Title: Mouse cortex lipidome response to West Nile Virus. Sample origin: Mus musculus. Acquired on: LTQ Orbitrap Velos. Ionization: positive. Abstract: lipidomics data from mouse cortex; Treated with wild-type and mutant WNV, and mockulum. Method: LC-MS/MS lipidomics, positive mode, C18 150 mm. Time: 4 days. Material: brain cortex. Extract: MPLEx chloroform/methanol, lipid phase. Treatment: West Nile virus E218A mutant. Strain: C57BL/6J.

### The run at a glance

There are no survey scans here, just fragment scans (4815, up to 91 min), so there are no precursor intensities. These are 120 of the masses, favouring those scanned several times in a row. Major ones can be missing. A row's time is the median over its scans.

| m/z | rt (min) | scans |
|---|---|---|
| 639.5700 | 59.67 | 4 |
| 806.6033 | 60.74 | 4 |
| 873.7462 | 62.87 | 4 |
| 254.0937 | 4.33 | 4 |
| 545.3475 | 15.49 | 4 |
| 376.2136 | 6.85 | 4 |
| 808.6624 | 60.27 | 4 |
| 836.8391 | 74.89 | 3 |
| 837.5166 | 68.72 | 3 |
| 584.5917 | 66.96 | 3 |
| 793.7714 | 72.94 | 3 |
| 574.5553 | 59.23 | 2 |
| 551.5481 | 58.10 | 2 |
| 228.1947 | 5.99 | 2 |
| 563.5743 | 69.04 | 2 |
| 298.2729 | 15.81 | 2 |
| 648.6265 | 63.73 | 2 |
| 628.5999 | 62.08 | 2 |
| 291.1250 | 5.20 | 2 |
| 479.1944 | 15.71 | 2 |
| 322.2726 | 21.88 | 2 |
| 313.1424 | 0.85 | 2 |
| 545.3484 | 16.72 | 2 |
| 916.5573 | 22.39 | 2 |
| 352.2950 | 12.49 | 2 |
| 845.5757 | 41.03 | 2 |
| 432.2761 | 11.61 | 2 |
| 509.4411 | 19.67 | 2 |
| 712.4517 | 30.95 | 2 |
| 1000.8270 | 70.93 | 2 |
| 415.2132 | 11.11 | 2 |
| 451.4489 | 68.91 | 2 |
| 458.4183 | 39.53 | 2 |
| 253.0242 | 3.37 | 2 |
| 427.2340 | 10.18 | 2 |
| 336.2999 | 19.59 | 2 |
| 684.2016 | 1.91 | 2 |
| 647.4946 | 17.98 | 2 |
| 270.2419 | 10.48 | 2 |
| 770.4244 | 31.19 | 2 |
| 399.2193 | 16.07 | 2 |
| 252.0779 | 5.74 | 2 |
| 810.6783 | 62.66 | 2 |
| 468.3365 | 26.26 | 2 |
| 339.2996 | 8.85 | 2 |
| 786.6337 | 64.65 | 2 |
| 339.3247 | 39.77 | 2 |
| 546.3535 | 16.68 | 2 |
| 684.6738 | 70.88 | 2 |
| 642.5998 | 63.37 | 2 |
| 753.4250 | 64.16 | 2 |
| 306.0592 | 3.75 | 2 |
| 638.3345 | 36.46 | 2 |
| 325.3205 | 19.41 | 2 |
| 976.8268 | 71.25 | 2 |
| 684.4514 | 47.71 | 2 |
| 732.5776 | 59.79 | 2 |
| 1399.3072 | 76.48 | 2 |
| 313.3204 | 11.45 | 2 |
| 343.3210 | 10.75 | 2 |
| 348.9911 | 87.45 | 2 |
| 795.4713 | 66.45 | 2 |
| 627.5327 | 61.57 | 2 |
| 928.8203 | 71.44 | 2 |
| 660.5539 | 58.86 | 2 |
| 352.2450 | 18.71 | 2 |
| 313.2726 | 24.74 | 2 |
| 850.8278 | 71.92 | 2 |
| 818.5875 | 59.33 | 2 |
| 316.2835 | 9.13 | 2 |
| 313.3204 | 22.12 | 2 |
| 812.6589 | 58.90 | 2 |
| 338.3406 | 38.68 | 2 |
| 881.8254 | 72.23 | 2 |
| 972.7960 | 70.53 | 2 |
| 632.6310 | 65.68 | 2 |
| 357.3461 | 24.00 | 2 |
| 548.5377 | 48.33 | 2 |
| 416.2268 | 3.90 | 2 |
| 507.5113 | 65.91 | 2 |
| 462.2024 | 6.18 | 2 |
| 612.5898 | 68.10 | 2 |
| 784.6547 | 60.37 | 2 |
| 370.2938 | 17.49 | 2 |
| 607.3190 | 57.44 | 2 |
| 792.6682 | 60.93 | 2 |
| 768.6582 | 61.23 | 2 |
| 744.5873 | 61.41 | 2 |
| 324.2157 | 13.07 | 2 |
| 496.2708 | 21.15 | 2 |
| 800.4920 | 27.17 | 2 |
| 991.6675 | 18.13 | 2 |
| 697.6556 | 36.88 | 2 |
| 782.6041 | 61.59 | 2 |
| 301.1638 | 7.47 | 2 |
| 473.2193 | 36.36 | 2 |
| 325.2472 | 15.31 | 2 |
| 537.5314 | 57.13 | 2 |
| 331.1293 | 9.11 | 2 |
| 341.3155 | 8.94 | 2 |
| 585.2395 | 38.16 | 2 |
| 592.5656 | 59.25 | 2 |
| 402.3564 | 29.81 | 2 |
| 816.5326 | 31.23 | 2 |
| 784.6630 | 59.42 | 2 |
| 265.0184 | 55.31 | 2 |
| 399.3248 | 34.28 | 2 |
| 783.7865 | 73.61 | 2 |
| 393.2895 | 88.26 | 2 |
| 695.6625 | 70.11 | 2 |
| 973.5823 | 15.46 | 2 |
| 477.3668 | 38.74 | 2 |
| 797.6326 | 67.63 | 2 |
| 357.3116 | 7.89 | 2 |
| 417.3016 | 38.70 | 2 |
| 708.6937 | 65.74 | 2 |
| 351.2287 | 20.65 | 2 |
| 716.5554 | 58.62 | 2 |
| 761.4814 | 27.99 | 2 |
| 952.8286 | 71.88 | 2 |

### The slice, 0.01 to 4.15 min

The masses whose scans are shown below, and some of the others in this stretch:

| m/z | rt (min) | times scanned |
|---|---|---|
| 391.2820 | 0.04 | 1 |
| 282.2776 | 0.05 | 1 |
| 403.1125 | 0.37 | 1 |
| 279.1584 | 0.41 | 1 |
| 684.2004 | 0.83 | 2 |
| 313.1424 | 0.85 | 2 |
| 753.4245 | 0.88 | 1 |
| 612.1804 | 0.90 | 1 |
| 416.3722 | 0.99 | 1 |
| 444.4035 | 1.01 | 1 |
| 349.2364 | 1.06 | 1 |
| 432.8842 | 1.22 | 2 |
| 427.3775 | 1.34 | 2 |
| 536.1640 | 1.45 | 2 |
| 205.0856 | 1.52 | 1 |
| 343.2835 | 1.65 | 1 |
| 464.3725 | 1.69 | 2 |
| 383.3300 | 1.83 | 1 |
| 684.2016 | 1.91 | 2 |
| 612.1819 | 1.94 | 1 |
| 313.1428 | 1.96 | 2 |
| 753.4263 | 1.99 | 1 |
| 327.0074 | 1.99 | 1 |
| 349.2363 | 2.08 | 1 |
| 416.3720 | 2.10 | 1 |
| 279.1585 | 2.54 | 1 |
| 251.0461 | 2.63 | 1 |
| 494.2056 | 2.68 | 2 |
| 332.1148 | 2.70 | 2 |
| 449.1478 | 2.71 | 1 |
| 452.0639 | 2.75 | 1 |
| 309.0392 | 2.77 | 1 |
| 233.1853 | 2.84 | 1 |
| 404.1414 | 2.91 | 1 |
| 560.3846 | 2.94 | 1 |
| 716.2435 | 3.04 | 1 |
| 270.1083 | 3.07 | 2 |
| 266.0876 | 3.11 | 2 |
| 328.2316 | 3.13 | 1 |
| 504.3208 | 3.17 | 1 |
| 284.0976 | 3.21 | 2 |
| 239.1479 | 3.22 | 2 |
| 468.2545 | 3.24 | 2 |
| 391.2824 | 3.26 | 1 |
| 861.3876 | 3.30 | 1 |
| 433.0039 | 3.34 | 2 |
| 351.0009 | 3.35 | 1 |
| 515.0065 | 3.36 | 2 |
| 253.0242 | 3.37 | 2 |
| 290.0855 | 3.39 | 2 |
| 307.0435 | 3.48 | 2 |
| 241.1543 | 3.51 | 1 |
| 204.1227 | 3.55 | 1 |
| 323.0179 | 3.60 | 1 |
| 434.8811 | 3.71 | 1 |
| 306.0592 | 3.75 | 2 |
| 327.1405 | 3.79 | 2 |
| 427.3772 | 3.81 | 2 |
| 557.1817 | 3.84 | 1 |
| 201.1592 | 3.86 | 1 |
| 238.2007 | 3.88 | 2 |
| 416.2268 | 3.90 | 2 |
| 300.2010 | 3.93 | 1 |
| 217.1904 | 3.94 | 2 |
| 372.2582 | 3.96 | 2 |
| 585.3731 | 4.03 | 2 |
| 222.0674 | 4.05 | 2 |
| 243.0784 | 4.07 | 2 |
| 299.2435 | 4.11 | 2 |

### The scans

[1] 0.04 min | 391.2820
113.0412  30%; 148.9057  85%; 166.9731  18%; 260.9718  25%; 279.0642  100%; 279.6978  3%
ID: Best ion formula, uncertain: C24H39O4+. A better scan would help confirm this. Much of the strong signal is not assigned to this ion.

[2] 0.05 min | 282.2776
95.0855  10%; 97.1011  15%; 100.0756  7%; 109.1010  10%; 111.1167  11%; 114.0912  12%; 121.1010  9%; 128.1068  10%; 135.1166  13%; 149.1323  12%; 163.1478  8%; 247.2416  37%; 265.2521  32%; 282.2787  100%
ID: A weak lead: FA 18:1 amide, C18H35NO, [M+H]+.
Fragment ions:
  m/z 95.0855 C7H11+
  m/z 97.1011 C7H13+
  m/z 100.0756 C5H10NO+
  m/z 109.1010 C8H13+
  m/z 111.1167 C8H15+
  m/z 114.0912 C6H12NO+
  m/z 121.1010 C9H13+
  m/z 128.1068 C7H14NO+
  m/z 135.1166 C10H15+
  m/z 149.1323 C11H17+
  m/z 247.2416 C18H31+
  m/z 265.2521 C18H33O+
  m/z 282.2787 C18H36NO+ precursor

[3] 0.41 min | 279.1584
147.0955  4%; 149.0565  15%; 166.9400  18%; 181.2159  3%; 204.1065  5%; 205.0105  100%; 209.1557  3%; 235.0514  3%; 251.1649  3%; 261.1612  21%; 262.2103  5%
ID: Ion formula C16H23O4+; adduct and structure open. A better scan would help confirm this. Much of the strong signal is not assigned to this ion.

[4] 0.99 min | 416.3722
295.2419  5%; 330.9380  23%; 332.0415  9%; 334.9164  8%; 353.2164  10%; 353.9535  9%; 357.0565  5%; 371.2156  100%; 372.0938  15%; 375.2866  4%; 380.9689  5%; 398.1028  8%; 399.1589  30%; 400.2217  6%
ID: Best ion formula, uncertain: C24H50NO4+. Much of the strong signal is not assigned to this ion.

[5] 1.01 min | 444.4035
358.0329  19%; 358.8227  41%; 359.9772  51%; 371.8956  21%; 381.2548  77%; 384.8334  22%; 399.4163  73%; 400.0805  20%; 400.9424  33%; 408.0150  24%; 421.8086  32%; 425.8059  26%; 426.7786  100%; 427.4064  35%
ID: Best ion formula, uncertain: C26H54NO4+. Much of the strong signal is not assigned to this ion.

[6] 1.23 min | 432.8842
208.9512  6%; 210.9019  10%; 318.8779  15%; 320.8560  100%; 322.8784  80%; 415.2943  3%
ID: Likely inorganic or metal-containing ion.

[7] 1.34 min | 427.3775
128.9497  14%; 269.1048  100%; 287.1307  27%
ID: Ion formula C26H51O4+; adduct and structure open. A better scan would help confirm this. Much of the strong signal is not assigned to this ion.

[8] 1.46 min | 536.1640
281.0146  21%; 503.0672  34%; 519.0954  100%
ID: Likely siloxane background ion. A better scan would help confirm this.

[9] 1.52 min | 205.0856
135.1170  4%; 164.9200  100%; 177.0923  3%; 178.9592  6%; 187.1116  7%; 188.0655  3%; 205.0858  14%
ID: Likely inorganic or metal-containing ion. A better scan would help confirm this.

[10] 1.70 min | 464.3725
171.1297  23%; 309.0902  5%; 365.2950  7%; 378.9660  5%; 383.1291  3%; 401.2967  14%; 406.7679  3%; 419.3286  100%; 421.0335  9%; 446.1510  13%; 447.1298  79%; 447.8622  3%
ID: Best ion formula, uncertain: C28H50NO4+. A better scan would help confirm this. Much of the strong signal is not assigned to this ion.

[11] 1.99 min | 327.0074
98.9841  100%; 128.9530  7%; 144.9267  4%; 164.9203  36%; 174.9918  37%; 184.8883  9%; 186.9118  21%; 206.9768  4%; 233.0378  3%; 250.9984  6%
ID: Best ion formula, uncertain: C9H19Cl3O4P+.

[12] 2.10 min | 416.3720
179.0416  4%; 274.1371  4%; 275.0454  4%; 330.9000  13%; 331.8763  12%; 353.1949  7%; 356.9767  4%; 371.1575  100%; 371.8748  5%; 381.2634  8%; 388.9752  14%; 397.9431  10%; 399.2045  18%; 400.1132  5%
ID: Best ion formula, uncertain: C24H50NO4+. Much of the strong signal is not assigned to this ion.

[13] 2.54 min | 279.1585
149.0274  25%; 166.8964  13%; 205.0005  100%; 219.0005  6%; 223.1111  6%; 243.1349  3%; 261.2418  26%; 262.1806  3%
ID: Best ion formula, uncertain: C16H23O4+. A better scan would help confirm this. Much of the strong signal is not assigned to this ion.

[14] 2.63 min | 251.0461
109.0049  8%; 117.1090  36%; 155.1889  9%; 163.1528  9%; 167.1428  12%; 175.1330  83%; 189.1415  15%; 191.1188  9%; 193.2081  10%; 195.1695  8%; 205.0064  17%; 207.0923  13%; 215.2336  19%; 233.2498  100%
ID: Likely inorganic or metal-containing ion. A better scan would help confirm this.

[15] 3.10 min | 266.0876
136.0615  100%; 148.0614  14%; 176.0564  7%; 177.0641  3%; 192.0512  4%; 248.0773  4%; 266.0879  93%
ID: Tentatively Adenosine dialdehyde, Nc1ncnc2c1ncn2C(C=O)OC(C=O)CO (C10H11N5O4, [M+H]+). Likely class: Imidazopyrimidines.
Ranked candidates for C10H11N5O4 [M+H]+:
  Adenosine dialdehyde, Nc1ncnc2c1ncn2C(C=O)OC(C=O)CO 0.54
  5'-dehydroadenosine, Nc1ncnc2c1ncn2C1OC(C=O)C(O)C1O 0.10
  something else 0.36
Fragment ions:
  m/z 136.0615 C5H6N5+
  m/z 148.0614 C6H6N5+
  m/z 176.0564 C7H6N5O+
  m/z 266.0879 C10H12N5O4+ precursor

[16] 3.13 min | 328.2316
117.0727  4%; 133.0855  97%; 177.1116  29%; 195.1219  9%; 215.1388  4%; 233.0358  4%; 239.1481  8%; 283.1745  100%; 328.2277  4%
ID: C14H34NO7+; most likely C14H30O7 as [M+NH4]+. No structure assigned. Likely class: Organooxygen compounds.
Ranked candidates for C14H30O7 [M+NH4]+:
  CCOCCOCCOCCOCCOCCOCCO 0.29
  something else 0.71
Fragment ions:
  m/z 133.0855 C6H13O3+
  m/z 177.1116 C8H17O4+
  m/z 195.1219 C8H19O5+
  m/z 239.1481 C10H23O6+
  m/z 283.1745 C12H27O7+

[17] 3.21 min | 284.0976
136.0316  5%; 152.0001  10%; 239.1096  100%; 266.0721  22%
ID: Ion formula C10H14N5O5+; adduct and structure open. A better scan would help confirm this. Much of the strong signal is not assigned to this ion.

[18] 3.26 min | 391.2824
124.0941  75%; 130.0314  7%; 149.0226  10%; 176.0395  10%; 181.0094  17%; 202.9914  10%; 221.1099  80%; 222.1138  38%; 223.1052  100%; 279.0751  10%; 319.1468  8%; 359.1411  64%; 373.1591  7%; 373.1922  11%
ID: Best ion formula, uncertain: C24H39O4+. A better scan would help confirm this.

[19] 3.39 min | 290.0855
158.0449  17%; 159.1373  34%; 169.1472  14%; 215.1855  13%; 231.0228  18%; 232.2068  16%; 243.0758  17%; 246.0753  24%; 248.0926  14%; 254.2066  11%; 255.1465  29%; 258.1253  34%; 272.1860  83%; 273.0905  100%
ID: Likely inorganic or metal-containing ion. A better scan would help confirm this.

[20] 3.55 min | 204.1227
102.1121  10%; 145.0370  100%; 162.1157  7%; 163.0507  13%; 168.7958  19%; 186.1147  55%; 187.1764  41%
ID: Best ion formula, uncertain: C9H18NO4+.

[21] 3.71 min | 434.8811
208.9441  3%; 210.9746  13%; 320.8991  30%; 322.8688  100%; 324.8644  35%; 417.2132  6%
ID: Likely inorganic or metal-containing ion. A better scan would help confirm this.

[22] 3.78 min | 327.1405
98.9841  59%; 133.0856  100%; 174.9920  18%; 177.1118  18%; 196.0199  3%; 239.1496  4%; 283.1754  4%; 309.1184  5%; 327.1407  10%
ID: Best ion formula, uncertain: C14H24NaO7+. The call may need more than this one scan.
Fragment ions:
  m/z 133.0856 C6H13O3+
  m/z 177.1118 C8H17O4+
  m/z 327.1407 C14H24NaO7+ precursor

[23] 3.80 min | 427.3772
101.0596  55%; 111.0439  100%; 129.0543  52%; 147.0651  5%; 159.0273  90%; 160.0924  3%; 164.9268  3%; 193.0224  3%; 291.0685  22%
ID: Best ion formula, uncertain: C26H51O4+. The call may need more than this one scan.
Fragment ions:
  m/z 101.0596 C5H9O2+
  m/z 111.0439 C6H7O2+
  m/z 129.0543 C6H9O3+
  m/z 147.0651 C6H11O4+

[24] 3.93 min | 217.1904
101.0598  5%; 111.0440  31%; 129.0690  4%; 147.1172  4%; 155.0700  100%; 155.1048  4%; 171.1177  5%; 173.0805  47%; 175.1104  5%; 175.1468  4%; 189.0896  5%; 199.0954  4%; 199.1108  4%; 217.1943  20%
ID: Fragments with one fitting formula: 101.0598 C5H9O2+.

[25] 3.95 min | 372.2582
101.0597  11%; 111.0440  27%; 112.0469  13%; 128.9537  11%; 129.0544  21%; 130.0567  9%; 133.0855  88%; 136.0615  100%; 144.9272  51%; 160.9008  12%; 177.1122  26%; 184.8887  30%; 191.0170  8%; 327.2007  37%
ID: Losses from the precursor: C2H7N to 327.2007. Fragments with one fitting formula: 136.0615 C5H6N5+, 129.0544 C6H9O3+, 111.0440 C6H7O2+, 101.0597 C5H9O2+. Often a marker: 136.0615 (protonated adenine); isomers are possible.

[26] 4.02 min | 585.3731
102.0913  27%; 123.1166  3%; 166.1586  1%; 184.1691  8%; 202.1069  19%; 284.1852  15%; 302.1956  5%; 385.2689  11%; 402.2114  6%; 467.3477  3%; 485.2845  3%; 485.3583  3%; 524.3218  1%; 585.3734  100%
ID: C30H53N2O9+; most likely C30H52N2O9 as [M+H]+. No structure assigned.
Fragment ions:
  m/z 102.0913 C5H12NO+
  m/z 123.1166 C9H15+
  m/z 166.1586 C11H20N+
  m/z 184.1691 C11H22NO+
  m/z 202.1069 C9H16NO4+
  m/z 284.1852 C15H26NO4+
  m/z 302.1956 C15H28NO5+
  m/z 385.2689 C20H37N2O5+
  m/z 402.2114 C19H32NO8+
  m/z 467.3477 C26H47N2O5+
  m/z 485.2845 C24H41N2O8+
  m/z 485.3583 C26H49N2O6+
  m/z 585.3734 C30H53N2O9+ precursor

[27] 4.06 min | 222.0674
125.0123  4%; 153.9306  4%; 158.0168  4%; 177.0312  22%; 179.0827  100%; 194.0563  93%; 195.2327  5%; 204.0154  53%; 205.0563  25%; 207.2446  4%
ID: Ion formula C12H13ClNO+; adduct and structure open. A better scan would help confirm this. Much of the strong signal is not assigned to this ion.

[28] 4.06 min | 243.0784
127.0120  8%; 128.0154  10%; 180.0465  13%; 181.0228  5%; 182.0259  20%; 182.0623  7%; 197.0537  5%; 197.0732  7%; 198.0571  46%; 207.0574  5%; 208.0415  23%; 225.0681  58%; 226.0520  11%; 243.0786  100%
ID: Losses from the precursor: NH3 to 226.0520, H2O to 225.0681, H2O + NH3 to 208.0415, CH3NO to 198.0571. Ranked ion formulas (unconfirmed): C10H15N2O3S+, score 0.87. Top candidate: [M+H]+ of C10H14N2O3S. If C10H15N2O3S+: fragments: 226.0520 C10H12NO3S+, 225.0681 C10H13N2O2S+, 208.0415 C10H10NO2S+, 207.0574 C10H11N2OS+, 198.0571 C9H12NO2S+, 197.0732 C9H13N2OS+, 182.0623 C9H12NOS+, 182.0259 C8H8NO2S+, 180.0465 C9H10NOS+, 128.0154 C5H6NOS+.

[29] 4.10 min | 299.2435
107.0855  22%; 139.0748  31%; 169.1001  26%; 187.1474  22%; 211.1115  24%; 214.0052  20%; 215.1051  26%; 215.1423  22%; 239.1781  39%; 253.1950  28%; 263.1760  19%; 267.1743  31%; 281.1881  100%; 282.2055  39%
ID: No annotation.

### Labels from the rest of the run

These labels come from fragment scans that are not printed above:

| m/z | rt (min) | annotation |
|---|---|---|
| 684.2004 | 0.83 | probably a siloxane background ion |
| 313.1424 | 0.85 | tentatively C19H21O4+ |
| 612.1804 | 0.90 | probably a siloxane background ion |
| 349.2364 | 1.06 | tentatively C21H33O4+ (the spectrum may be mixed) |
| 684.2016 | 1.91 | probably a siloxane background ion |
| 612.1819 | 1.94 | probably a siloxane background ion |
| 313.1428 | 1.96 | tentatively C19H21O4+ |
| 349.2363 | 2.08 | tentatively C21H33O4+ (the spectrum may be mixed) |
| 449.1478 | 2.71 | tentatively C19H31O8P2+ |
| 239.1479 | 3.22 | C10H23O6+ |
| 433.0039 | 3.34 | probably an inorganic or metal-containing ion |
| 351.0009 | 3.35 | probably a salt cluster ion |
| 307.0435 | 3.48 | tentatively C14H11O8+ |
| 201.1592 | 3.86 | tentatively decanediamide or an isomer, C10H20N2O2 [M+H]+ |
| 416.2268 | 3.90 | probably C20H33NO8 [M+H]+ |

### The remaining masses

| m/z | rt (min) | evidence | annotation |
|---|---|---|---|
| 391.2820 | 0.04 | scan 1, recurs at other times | tentatively C24H39O4+ (the spectrum may be mixed) (perhaps background, or a peak's tail) |
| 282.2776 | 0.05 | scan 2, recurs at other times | tentatively FA 18:1 amide, C18H35NO [M+H]+, usually a lab contaminant (perhaps background, or a peak's tail) |
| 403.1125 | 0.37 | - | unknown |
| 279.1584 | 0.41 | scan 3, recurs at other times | probably C16H23O4+ (the spectrum may be mixed) (perhaps background, or a peak's tail) |
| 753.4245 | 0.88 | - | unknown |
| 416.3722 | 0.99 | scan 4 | tentatively C24H50NO4+ (the spectrum may be mixed) |
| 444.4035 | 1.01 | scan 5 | tentatively C26H54NO4+ (the spectrum may be mixed) |
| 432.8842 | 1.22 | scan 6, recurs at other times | probably an inorganic or metal-containing ion (perhaps background, or a peak's tail) |
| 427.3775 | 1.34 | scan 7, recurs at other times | probably C26H51O4+ (the spectrum may be mixed) (perhaps background, or a peak's tail) |
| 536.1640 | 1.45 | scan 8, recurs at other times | probably a siloxane background ion (perhaps background, or a peak's tail) |
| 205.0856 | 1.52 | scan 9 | probably an inorganic or metal-containing ion |
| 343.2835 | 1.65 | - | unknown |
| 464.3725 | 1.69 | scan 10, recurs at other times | tentatively C28H50NO4+ (the spectrum may be mixed) (perhaps background, or a peak's tail) |
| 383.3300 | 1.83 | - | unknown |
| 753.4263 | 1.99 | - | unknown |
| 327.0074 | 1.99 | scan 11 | tentatively C9H19Cl3O4P+ |
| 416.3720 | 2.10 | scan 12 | tentatively C24H50NO4+ (the spectrum may be mixed) |
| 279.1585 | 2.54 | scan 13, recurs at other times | tentatively C16H23O4+ (the spectrum may be mixed) (perhaps background, or a peak's tail) |
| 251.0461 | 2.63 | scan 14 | probably an inorganic or metal-containing ion |
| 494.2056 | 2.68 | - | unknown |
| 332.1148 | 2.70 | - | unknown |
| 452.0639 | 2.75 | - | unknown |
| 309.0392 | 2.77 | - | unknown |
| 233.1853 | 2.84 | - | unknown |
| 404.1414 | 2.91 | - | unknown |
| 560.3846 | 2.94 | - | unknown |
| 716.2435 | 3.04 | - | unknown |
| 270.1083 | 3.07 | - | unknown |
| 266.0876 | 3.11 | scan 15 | tentatively Adenosine dialdehyde, C10H11N5O4 [M+H]+ |
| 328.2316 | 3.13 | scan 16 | probably C14H30O7 [M+NH4]+ |
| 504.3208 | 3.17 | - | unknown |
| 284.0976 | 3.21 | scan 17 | probably C10H14N5O5+ (the spectrum may be mixed) |
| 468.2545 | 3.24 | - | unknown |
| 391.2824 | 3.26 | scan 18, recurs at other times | tentatively C24H39O4+ (perhaps background, or a peak's tail) |
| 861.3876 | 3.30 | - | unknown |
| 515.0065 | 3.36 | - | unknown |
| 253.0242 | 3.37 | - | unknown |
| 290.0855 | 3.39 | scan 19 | probably an inorganic or metal-containing ion |
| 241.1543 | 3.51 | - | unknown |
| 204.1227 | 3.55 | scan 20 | tentatively C9H18NO4+ |
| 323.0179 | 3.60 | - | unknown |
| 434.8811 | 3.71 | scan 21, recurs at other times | probably an inorganic or metal-containing ion (perhaps background, or a peak's tail) |
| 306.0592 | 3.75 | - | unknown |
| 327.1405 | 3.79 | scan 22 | tentatively C14H24NaO7+ |
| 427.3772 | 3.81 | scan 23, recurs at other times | tentatively C26H51O4+ (perhaps background, or a peak's tail) |
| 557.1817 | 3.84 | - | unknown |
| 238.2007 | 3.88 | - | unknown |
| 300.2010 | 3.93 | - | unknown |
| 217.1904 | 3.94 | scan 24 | unknown |
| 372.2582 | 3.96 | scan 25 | unknown |
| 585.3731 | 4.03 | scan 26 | probably C30H52N2O9 [M+H]+ |
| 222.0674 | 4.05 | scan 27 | probably C12H13ClNO+ (the spectrum may be mixed) |
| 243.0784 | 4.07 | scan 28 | unknown |
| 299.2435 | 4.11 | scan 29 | unknown |